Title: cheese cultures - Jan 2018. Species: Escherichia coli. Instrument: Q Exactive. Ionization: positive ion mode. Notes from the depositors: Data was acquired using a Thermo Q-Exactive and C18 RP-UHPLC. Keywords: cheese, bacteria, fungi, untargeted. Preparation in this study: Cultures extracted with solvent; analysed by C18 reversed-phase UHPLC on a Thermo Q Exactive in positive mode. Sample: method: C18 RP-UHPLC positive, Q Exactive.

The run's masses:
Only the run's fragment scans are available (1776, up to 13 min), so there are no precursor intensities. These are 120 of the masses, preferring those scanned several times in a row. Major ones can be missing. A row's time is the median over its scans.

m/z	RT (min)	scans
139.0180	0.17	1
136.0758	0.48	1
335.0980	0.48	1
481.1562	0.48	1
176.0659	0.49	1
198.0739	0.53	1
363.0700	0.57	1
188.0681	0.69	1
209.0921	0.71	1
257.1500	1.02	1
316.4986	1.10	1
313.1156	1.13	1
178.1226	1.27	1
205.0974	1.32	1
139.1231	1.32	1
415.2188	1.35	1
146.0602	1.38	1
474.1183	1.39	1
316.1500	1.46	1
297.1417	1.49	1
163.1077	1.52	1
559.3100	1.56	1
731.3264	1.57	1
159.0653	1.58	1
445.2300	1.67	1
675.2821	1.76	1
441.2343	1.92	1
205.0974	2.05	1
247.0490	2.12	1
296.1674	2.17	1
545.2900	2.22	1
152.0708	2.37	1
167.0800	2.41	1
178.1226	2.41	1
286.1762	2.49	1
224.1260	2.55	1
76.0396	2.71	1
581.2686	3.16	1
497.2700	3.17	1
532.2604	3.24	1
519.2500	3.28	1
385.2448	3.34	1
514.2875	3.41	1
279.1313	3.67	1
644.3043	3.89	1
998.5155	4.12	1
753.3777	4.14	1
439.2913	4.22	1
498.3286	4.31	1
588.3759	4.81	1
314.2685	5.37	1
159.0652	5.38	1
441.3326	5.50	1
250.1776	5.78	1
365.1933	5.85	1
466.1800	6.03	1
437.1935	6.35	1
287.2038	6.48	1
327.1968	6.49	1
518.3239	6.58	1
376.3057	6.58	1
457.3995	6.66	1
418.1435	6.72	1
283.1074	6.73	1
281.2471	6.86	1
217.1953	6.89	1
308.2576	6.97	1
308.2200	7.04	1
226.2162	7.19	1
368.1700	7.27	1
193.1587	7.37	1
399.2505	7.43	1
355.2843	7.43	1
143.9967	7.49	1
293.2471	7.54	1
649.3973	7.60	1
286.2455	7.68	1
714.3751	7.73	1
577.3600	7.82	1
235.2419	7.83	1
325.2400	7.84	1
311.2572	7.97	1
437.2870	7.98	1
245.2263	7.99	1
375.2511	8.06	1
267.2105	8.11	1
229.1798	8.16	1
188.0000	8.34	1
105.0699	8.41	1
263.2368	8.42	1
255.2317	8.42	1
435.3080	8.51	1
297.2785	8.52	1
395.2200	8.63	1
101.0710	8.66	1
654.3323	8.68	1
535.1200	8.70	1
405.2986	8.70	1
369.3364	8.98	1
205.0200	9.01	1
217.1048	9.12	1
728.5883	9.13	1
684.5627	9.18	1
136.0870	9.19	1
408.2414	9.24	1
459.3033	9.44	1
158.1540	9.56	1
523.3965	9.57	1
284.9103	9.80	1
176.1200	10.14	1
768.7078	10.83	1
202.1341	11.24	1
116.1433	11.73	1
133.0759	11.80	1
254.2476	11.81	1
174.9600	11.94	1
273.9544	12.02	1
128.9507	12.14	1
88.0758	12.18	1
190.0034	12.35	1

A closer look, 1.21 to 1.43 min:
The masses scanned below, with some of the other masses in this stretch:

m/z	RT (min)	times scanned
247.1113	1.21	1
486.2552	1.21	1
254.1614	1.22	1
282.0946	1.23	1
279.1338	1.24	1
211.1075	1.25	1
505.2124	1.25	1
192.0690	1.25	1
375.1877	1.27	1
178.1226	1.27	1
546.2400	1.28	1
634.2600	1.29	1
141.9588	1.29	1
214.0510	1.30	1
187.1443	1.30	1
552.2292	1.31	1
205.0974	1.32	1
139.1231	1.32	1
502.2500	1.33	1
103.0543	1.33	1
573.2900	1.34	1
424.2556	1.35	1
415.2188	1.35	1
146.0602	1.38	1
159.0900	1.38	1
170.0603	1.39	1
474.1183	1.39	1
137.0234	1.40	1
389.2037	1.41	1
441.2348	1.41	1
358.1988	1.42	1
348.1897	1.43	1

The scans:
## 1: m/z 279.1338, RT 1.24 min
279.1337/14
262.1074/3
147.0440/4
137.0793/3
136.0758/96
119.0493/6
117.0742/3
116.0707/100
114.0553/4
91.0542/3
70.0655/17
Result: [M+H]+, C14H18N2O4, NC(Cc1ccc(O)cc1)C(=O)N1CCCC1C(=O)O, tyrosyl-proline [level 2]. (Organic acids and derivatives > Carboxylic acids and derivatives).
Fragment ions: 70.0655 C4H8N+ pyrrolinium (proline/pyrrolidine immonium); 91.0542 C7H7+ benzyl/tropylium; 114.0553 C5H8NO2+ (loss of C9H11NO2); 116.0707 C5H10NO2+ (loss of C9H9NO2); 119.0493 C8H7O+ (loss of C6H12N2O3); 136.0758 C8H10NO+ tyrosine immonium; 147.0440 C9H7O2+ (loss of C5H12N2O2); 262.1074 C14H16NO4+ (loss of NH3); 279.1337 precursor

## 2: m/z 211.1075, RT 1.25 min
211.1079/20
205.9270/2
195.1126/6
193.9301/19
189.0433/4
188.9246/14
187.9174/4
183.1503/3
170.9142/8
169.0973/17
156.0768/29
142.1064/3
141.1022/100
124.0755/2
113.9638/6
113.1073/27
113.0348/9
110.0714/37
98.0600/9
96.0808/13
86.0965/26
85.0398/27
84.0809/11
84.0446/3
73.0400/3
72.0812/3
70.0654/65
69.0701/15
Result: Composition C10H15N2O3+; not identified further. Likely class: Carboxylic acids and derivatives.
Fragment ions: 69.0701 C5H9+ (loss of C5H6N2O3); 70.0654 C4H8N+ (loss of C6H7NO3); 84.0809 C5H10N+ (loss of C5H5NO3); 85.0398 C3H5N2O+ (loss of C7H10O2); 86.0965 C5H12N+ (loss of C5H3NO3); 96.0808 C6H10N+ (loss of C4H5NO3); 98.0600 C5H8NO+ (loss of C5H7NO2); 113.0348 C4H5N2O2+ (loss of C6H10O); 113.1073 C6H13N2+ (loss of C4H2O3); 141.1022 C7H13N2O+ (loss of C3H2O2); 169.0973 C8H13N2O2+ (loss of C2H2O); 211.1079 precursor

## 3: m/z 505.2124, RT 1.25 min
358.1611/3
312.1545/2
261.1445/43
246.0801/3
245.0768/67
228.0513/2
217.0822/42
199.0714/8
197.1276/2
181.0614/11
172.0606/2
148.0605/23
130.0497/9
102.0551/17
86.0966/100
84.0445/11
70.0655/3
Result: C20H33N4O11+; most likely C20H32N4O11 as [M+H]+. No structure assigned. Likely class: Polypeptides.
Ranked candidates for C20H32N4O11 [M+H]+: CC(C)CC(NC(=O)C(CCC(=O)O)NC(=O)C(N)CC(=O)O)C(=O)NC(CCC(=O)O)C(=O)O (in silico) 16%; CCC(C)C(NC(=O)C(CCC(=O)O)NC(=O)C(N)CC(=O)O)C(=O)NC(CCC(=O)O)C(=O)O (in silico) 3%; not listed 81%
Fragment ions: 84.0445 C4H6NO+; 86.0966 C5H12N+; 102.0551 C4H8NO2+; 130.0497 C5H8NO3+; 148.0605 C5H10NO4+; 181.0614 C8H9N2O3+; 199.0714 C8H11N2O4+; 217.0822 C8H13N2O5+; 245.0768 C9H13N2O6+; 261.1445 C11H21N2O5+

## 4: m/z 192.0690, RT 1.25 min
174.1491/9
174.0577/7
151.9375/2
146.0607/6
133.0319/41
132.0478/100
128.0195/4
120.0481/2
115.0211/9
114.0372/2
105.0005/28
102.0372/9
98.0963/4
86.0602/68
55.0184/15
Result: [M+H]+ of C7H13NO3S, probably 3-(2-acetamidoethylsulfanyl)propanoic acid, CC(=O)NCCSCCC(=O)O. Likely class: Carboxylic acids and derivatives.
Ranked candidates for C7H13NO3S [M+H]+: 3-(2-acetamidoethylsulfanyl)propanoic acid, CC(=O)NCCSCCC(=O)O 73%; not listed 27%
Fragment ions: 55.0184 C3H3O+ (loss of C4H11NO2S); 86.0602 C4H8NO+ (loss of C3H6O2S); 102.0372 C4H8NS+ (loss of C3H6O3); 105.0005 C3H5O2S+ (loss of C4H9NO); 115.0211 C5H7OS+ (loss of C2H7NO2); 132.0478 C5H10NOS+ (loss of C2H4O2); 133.0319 C5H9O2S+ (loss of C2H5NO); 174.0577 C7H12NO2S+ (loss of H2O)

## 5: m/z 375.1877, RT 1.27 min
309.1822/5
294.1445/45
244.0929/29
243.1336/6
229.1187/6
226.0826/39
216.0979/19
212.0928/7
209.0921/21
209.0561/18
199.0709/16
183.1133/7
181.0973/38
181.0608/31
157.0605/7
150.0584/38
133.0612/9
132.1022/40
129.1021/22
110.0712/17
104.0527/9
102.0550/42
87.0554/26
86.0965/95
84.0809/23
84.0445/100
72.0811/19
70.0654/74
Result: C15H27N4O7+; most likely C15H26N4O7 as [M+H]+. No structure assigned.
Fragment ions: 70.0654 C4H8N+; 72.0811 C4H10N+; 84.0445 C4H6NO+; 84.0809 C5H10N+; 86.0965 C5H12N+; 87.0554 C3H7N2O+; 102.0550 C4H8NO2+; 110.0712 C5H8N3+; 129.1021 C6H13N2O+; 132.1022 C6H14NO2+; 133.0612 C4H9N2O3+; 157.0605 C6H9N2O3+; 181.0608 C8H9N2O3+ (loss of C7H18N2O4); 181.0973 C9H13N2O2+ (loss of C6H14N2O5); 183.1133 C9H15N2O2+ (loss of C6H12N2O5); 199.0709 C8H11N2O4+ (loss of C7H16N2O3); 209.0921 C10H13N2O3+ (loss of C5H14N2O4); 216.0979 C8H14N3O4+ (loss of C7H13NO3); 226.0826 C9H12N3O4+ (loss of C6H15NO3); 229.1187 C10H17N2O4+ (loss of C5H10N2O3); 243.1336 C11H19N2O4+ (loss of C4H8N2O3); 244.0929 C9H14N3O5+ (loss of C6H13NO2); 294.1445 C14H20N3O4+

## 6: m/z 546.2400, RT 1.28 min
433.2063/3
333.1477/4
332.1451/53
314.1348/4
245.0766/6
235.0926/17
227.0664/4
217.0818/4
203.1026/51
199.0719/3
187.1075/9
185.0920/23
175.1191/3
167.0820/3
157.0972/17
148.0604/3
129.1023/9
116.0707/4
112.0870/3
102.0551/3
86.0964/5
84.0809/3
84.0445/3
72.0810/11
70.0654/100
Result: Composition C22H36N5O11+; not identified further. Another ion of the same compound would help confirm this.
Fragment ions: 70.0654 C4H8N+; 72.0810 C4H10N+; 86.0964 C5H12N+; 129.1023 C6H13N2O+; 157.0972 C7H13N2O2+; 185.0920 C8H13N2O3+; 187.1075 C8H15N2O3+; 203.1026 C8H15N2O4+; 227.0664 C9H11N2O5+; 235.0926 C8H15N2O6+; 245.0766 C9H13N2O6+; 314.1348 C13H20N3O6+; 332.1451 C13H22N3O7+

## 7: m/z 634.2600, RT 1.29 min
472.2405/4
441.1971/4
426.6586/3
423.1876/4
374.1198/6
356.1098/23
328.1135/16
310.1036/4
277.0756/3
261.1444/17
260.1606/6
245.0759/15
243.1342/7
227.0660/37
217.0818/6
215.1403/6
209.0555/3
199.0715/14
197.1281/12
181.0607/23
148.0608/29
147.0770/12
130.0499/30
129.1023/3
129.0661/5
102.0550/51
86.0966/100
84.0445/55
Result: C25H40N5O14+; most likely C25H39N5O14 as [M+H]+. No structure assigned. Likely class: Polypeptides.
Ranked candidates for C25H39N5O14 [M+H]+: CC(C)CC(NC(=O)C(CCC(=O)O)NC(=O)C(CC(=O)O)NC(=O)C(N)CCC(=O)O)C(=O)NC(CCC(=O)O)C(=O)O (in silico) 12%; CC(C)CC(NC(=O)C(CCC(=O)O)NC(=O)C(CCC(=O)O)NC(=O)C(CCC(=O)O)NC(=O)C(N)CC(=O)O)C(=O)O 4%; not listed 84%
Fragment ions: 84.0445 C4H6NO+; 86.0966 C5H12N+; 102.0550 C4H8NO2+; 129.0661 C5H9N2O2+; 130.0499 C5H8NO3+; 147.0770 C5H11N2O3+; 148.0608 C5H10NO4+; 181.0607 C8H9N2O3+; 197.1281 C10H17N2O2+; 199.0715 C8H11N2O4+; 217.0818 C8H13N2O5+; 227.0660 C9H11N2O5+; 243.1342 C11H19N2O4+; 260.1606 C11H22N3O4+; 261.1444 C11H21N2O5+; 310.1036 C13H16N3O6+; 356.1098 C14H18N3O8+; 374.1198 C14H20N3O9+

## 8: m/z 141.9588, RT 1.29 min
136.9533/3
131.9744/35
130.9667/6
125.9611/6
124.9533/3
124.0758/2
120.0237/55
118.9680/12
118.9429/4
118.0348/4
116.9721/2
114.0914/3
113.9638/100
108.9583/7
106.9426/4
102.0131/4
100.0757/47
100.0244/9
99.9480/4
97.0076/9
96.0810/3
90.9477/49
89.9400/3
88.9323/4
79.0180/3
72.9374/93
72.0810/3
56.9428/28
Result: Likely inorganic or metal-containing ion.

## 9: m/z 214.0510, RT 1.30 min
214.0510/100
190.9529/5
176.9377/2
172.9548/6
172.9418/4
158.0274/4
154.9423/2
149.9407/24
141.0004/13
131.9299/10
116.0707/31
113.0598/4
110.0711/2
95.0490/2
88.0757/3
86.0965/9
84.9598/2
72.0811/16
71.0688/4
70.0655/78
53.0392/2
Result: Comes out with scan 4, and the two masses fit one molecule, C7H13NO3S, as [M+H]+ there and [M+Na]+ here. Without that clue: Likely metal adduct ion. A better scan would help confirm this.

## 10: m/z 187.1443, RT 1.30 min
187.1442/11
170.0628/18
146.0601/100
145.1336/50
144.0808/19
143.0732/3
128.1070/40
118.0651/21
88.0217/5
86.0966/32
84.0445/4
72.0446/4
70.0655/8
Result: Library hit: N-(5-acetamidopentyl)acetamide; C9H18N2O2; [M+H]+; CC(=O)NCCCCCNC(C)=O. Compound class: Carboxylic acids and derivatives.
Fragment ions: 70.0655 C4H8N+ (loss of C5H11NO2); 72.0446 C3H6NO+ (loss of C6H13NO); 84.0445 C4H6NO+ (loss of C5H13NO); 86.0966 C5H12N+ (loss of C4H7NO2); 128.1070 C7H14NO+ (loss of C2H5NO); 145.1336 C7H17N2O+ (loss of C2H2O); 187.1442 precursor

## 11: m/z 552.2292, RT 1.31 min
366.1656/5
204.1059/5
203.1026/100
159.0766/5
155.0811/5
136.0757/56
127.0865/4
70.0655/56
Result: [M+H]+ of C24H33N5O10; a weak lead is CC(NC(=O)C(N)CC(=O)O)C(=O)NC(Cc1ccc(O)cc1)C(=O)N1CCCC1C(=O)NC(CO)C(=O)O or something close to it. Likely class: Polypeptides.
Ranked candidates for C24H33N5O10 [M+H]+: CC(NC(=O)C(N)CC(=O)O)C(=O)NC(Cc1ccc(O)cc1)C(=O)N1CCCC1C(=O)NC(CO)C(=O)O 24%; NCC(=O)NC(CCC(=O)O)C(=O)NC(Cc1ccc(O)cc1)C(=O)N1CCCC1C(=O)NC(CO)C(=O)O (in silico) 3%; not listed 73%
Fragment ions: 70.0655 C4H8N+; 136.0757 C8H10NO+; 155.0811 C7H11N2O2+; 159.0766 C6H11N2O3+; 203.1026 C8H15N2O4+; 366.1656 C17H24N3O6+ (loss of C7H10N2O4)

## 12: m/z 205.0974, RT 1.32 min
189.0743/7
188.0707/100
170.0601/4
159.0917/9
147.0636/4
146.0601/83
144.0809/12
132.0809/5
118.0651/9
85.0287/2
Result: [M+H]+ of Tryptophan (C11H12N2O2); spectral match. c1cccc2[nH]cc(CC(N)C(=O)O)c12 The spectrum does not separate it from O=C(O)CNCc1c[nH]c2ccccc12. Compound class: Organoheterocyclic compounds / Indoles and derivatives.
Fragment ions: 118.0651 C8H8N+ (loss of C3H5NO2); 132.0809 C9H10N+ (loss of C2H3NO2); 144.0809 C10H10N+ (loss of CH3NO2); 146.0601 C9H8NO+ (loss of C2H5NO); 159.0917 C10H11N2+ (loss of CH2O2); 170.0601 C11H8NO+ (loss of H2O + NH3); 188.0707 C11H10NO2+ (loss of NH3)

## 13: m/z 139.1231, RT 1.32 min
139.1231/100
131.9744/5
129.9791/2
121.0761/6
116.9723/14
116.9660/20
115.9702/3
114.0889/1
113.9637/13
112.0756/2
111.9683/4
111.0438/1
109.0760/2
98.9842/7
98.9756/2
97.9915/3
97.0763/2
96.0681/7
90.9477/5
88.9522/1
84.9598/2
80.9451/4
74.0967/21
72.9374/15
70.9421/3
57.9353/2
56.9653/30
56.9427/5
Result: Best ion formula, uncertain: C8H15N2+. Possibly formed in the source.

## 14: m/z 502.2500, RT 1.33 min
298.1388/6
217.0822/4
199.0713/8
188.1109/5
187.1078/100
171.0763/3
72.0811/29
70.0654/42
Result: C21H36N5O9+; most likely C21H35N5O9 as [M+H]+. No structure assigned. Likely class: Polypeptides.
Fragment ions: 70.0654 C4H8N+; 72.0811 C4H10N+; 187.1078 C8H15N2O3+; 199.0713 C8H11N2O4+; 298.1388 C13H20N3O5+

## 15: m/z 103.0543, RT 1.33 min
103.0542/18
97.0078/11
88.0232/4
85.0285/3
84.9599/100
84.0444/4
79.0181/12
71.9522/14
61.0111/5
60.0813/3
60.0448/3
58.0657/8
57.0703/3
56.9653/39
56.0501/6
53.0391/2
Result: Best ion formula, uncertain: C8H7+. This spectrum alone may not be enough to confirm it. Some main peaks are unassigned, so the spectrum may be mixed.

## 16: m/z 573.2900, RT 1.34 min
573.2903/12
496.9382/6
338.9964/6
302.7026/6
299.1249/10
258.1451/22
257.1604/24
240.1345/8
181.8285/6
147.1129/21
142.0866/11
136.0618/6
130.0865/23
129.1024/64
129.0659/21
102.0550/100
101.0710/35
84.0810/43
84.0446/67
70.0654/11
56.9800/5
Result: Low-mass fragments fit 147.1129 C6H15N2O2+, 142.0866 C7H12NO2+, 136.0618 C5H6N5+, 130.0865 C6H12NO2+, 129.1024 C6H13N2O+, 129.0659 C5H9N2O2+, 102.0550 C4H8NO2+, 101.0710 C4H9N2O+, 84.0810 C5H10N+, 84.0446 C4H6NO+, 70.0654 C4H8N+. Possible markers: 84.0810 (lysine or pipecolate immonium), 84.0446 (glutamate or glutamine fragment).

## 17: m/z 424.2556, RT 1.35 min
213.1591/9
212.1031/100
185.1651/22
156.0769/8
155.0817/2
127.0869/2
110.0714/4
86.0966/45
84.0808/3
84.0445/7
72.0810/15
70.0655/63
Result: Best ion formula, uncertain: C20H34N5O5+.
Fragment ions: 70.0655 C4H8N+; 72.0810 C4H10N+; 84.0445 C4H6NO+; 86.0966 C5H12N+; 156.0769 C6H10N3O2+; 185.1651 C10H21N2O+; 212.1031 C9H14N3O3+; 213.1591 C11H21N2O2+

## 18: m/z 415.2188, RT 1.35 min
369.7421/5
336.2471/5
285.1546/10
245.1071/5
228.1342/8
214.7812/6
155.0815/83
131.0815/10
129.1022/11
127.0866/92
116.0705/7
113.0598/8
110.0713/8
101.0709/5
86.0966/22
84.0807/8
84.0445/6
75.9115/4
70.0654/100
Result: C18H31N4O7+; most likely C18H30N4O7 as [M+H]+. No structure assigned.
Fragment ions: 70.0654 C4H8N+; 84.0445 C4H6NO+; 84.0807 C5H10N+; 86.0966 C5H12N+; 101.0709 C4H9N2O+; 110.0713 C5H8N3+; 113.0598 C6H9O2+; 116.0705 C5H10NO2+; 127.0866 C6H11N2O+; 129.1022 C6H13N2O+; 131.0815 C5H11N2O2+; 155.0815 C7H11N2O2+; 228.1342 C10H18N3O3+ (loss of C8H13NO4); 285.1546 C12H21N4O4+ (loss of C6H10O3)

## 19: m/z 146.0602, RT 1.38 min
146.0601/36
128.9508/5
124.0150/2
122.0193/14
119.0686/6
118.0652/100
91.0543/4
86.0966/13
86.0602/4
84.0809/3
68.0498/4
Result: Composition C9H8NO+; not identified further. Likely class: Indoles and derivatives. A better scan would help confirm this.
Fragment ions: 91.0543 C7H7+ (loss of C2HNO); 118.0652 C8H8N+ (loss of CO); 146.0601 precursor

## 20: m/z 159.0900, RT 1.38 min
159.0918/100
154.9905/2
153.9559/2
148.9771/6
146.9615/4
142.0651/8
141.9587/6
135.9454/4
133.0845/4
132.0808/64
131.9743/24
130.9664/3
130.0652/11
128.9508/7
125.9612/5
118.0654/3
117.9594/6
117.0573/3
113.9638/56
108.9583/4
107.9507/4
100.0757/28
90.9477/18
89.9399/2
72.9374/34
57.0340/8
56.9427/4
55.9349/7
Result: C10H11N2+; most likely C10H10N2 as [M+H]+. No structure assigned.

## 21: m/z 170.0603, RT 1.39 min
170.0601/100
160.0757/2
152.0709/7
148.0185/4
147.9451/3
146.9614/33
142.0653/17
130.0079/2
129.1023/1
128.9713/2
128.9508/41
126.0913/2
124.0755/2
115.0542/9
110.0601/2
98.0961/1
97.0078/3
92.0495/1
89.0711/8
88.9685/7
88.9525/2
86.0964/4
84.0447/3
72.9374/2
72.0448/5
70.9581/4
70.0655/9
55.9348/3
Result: Composition C11H8NO+; not identified further.

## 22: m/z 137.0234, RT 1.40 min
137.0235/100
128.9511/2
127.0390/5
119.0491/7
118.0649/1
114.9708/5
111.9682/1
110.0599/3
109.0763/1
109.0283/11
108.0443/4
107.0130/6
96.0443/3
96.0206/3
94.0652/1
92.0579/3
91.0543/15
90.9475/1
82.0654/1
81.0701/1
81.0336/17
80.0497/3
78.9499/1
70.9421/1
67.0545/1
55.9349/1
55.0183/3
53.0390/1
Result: Composition C7H5O3+; not identified further.

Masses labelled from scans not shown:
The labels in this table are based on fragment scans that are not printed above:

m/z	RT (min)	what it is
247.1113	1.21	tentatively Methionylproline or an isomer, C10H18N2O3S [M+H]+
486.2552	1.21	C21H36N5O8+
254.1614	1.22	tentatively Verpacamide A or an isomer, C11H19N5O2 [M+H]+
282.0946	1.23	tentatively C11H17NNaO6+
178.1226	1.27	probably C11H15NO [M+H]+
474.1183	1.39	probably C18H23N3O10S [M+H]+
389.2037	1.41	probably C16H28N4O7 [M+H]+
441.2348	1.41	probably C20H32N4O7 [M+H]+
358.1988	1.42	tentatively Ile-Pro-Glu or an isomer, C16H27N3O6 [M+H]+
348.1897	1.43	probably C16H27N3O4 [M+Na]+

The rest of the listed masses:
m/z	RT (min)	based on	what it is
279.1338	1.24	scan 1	putatively tyrosyl-proline, C14H18N2O4 [M+H]+
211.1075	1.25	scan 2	C10H15N2O3+
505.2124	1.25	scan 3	probably C20H32N4O11 [M+H]+
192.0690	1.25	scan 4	likely 3-(2-acetamidoethylsulfanyl)propanoic acid, C7H13NO3S [M+H]+
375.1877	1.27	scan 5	probably C15H26N4O7 [M+H]+
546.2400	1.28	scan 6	probably C22H36N5O11+
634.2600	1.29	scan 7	probably C25H39N5O14 [M+H]+
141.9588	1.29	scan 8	probably an inorganic or metal-containing ion
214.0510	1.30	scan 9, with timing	probably [M+Na]+ of the molecule that gives 192.0690 (likely 3-(2-acetamidoethylsulfanyl)propanoic acid)
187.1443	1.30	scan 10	putatively N-(5-acetamidopentyl)acetamide, C9H18N2O2 [M+H]+
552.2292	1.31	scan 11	tentatively CC(NC(=O)C(N)CC(=O)O)C(=O)NC(Cc1ccc(O)cc1)C(=O)N1CCCC1C(=O)NC(CO)C(=O)O or an isomer, C24H33N5O10 [M+H]+
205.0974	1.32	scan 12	putatively Tryptophan or an isomer, C11H12N2O2 [M+H]+
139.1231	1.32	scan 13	tentatively C8H15N2+
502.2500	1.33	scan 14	probably C21H35N5O9 [M+H]+
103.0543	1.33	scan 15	tentatively C8H7+ (the spectrum may be mixed)
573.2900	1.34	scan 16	unknown
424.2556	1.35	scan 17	tentatively C20H34N5O5+
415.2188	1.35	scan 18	probably C18H30N4O7 [M+H]+
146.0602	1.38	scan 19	probably C9H8NO+
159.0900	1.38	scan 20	probably C10H10N2 [M+H]+
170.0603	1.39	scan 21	probably C11H8NO+
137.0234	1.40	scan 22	probably C7H5O3+

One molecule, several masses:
- At 1.25 min, 2 masses probably come from one molecule, likely 3-(2-acetamidoethylsulfanyl)propanoic acid (C7H13NO3S): 192.0690 [M+H]+ and 214.0510 [M+Na]+.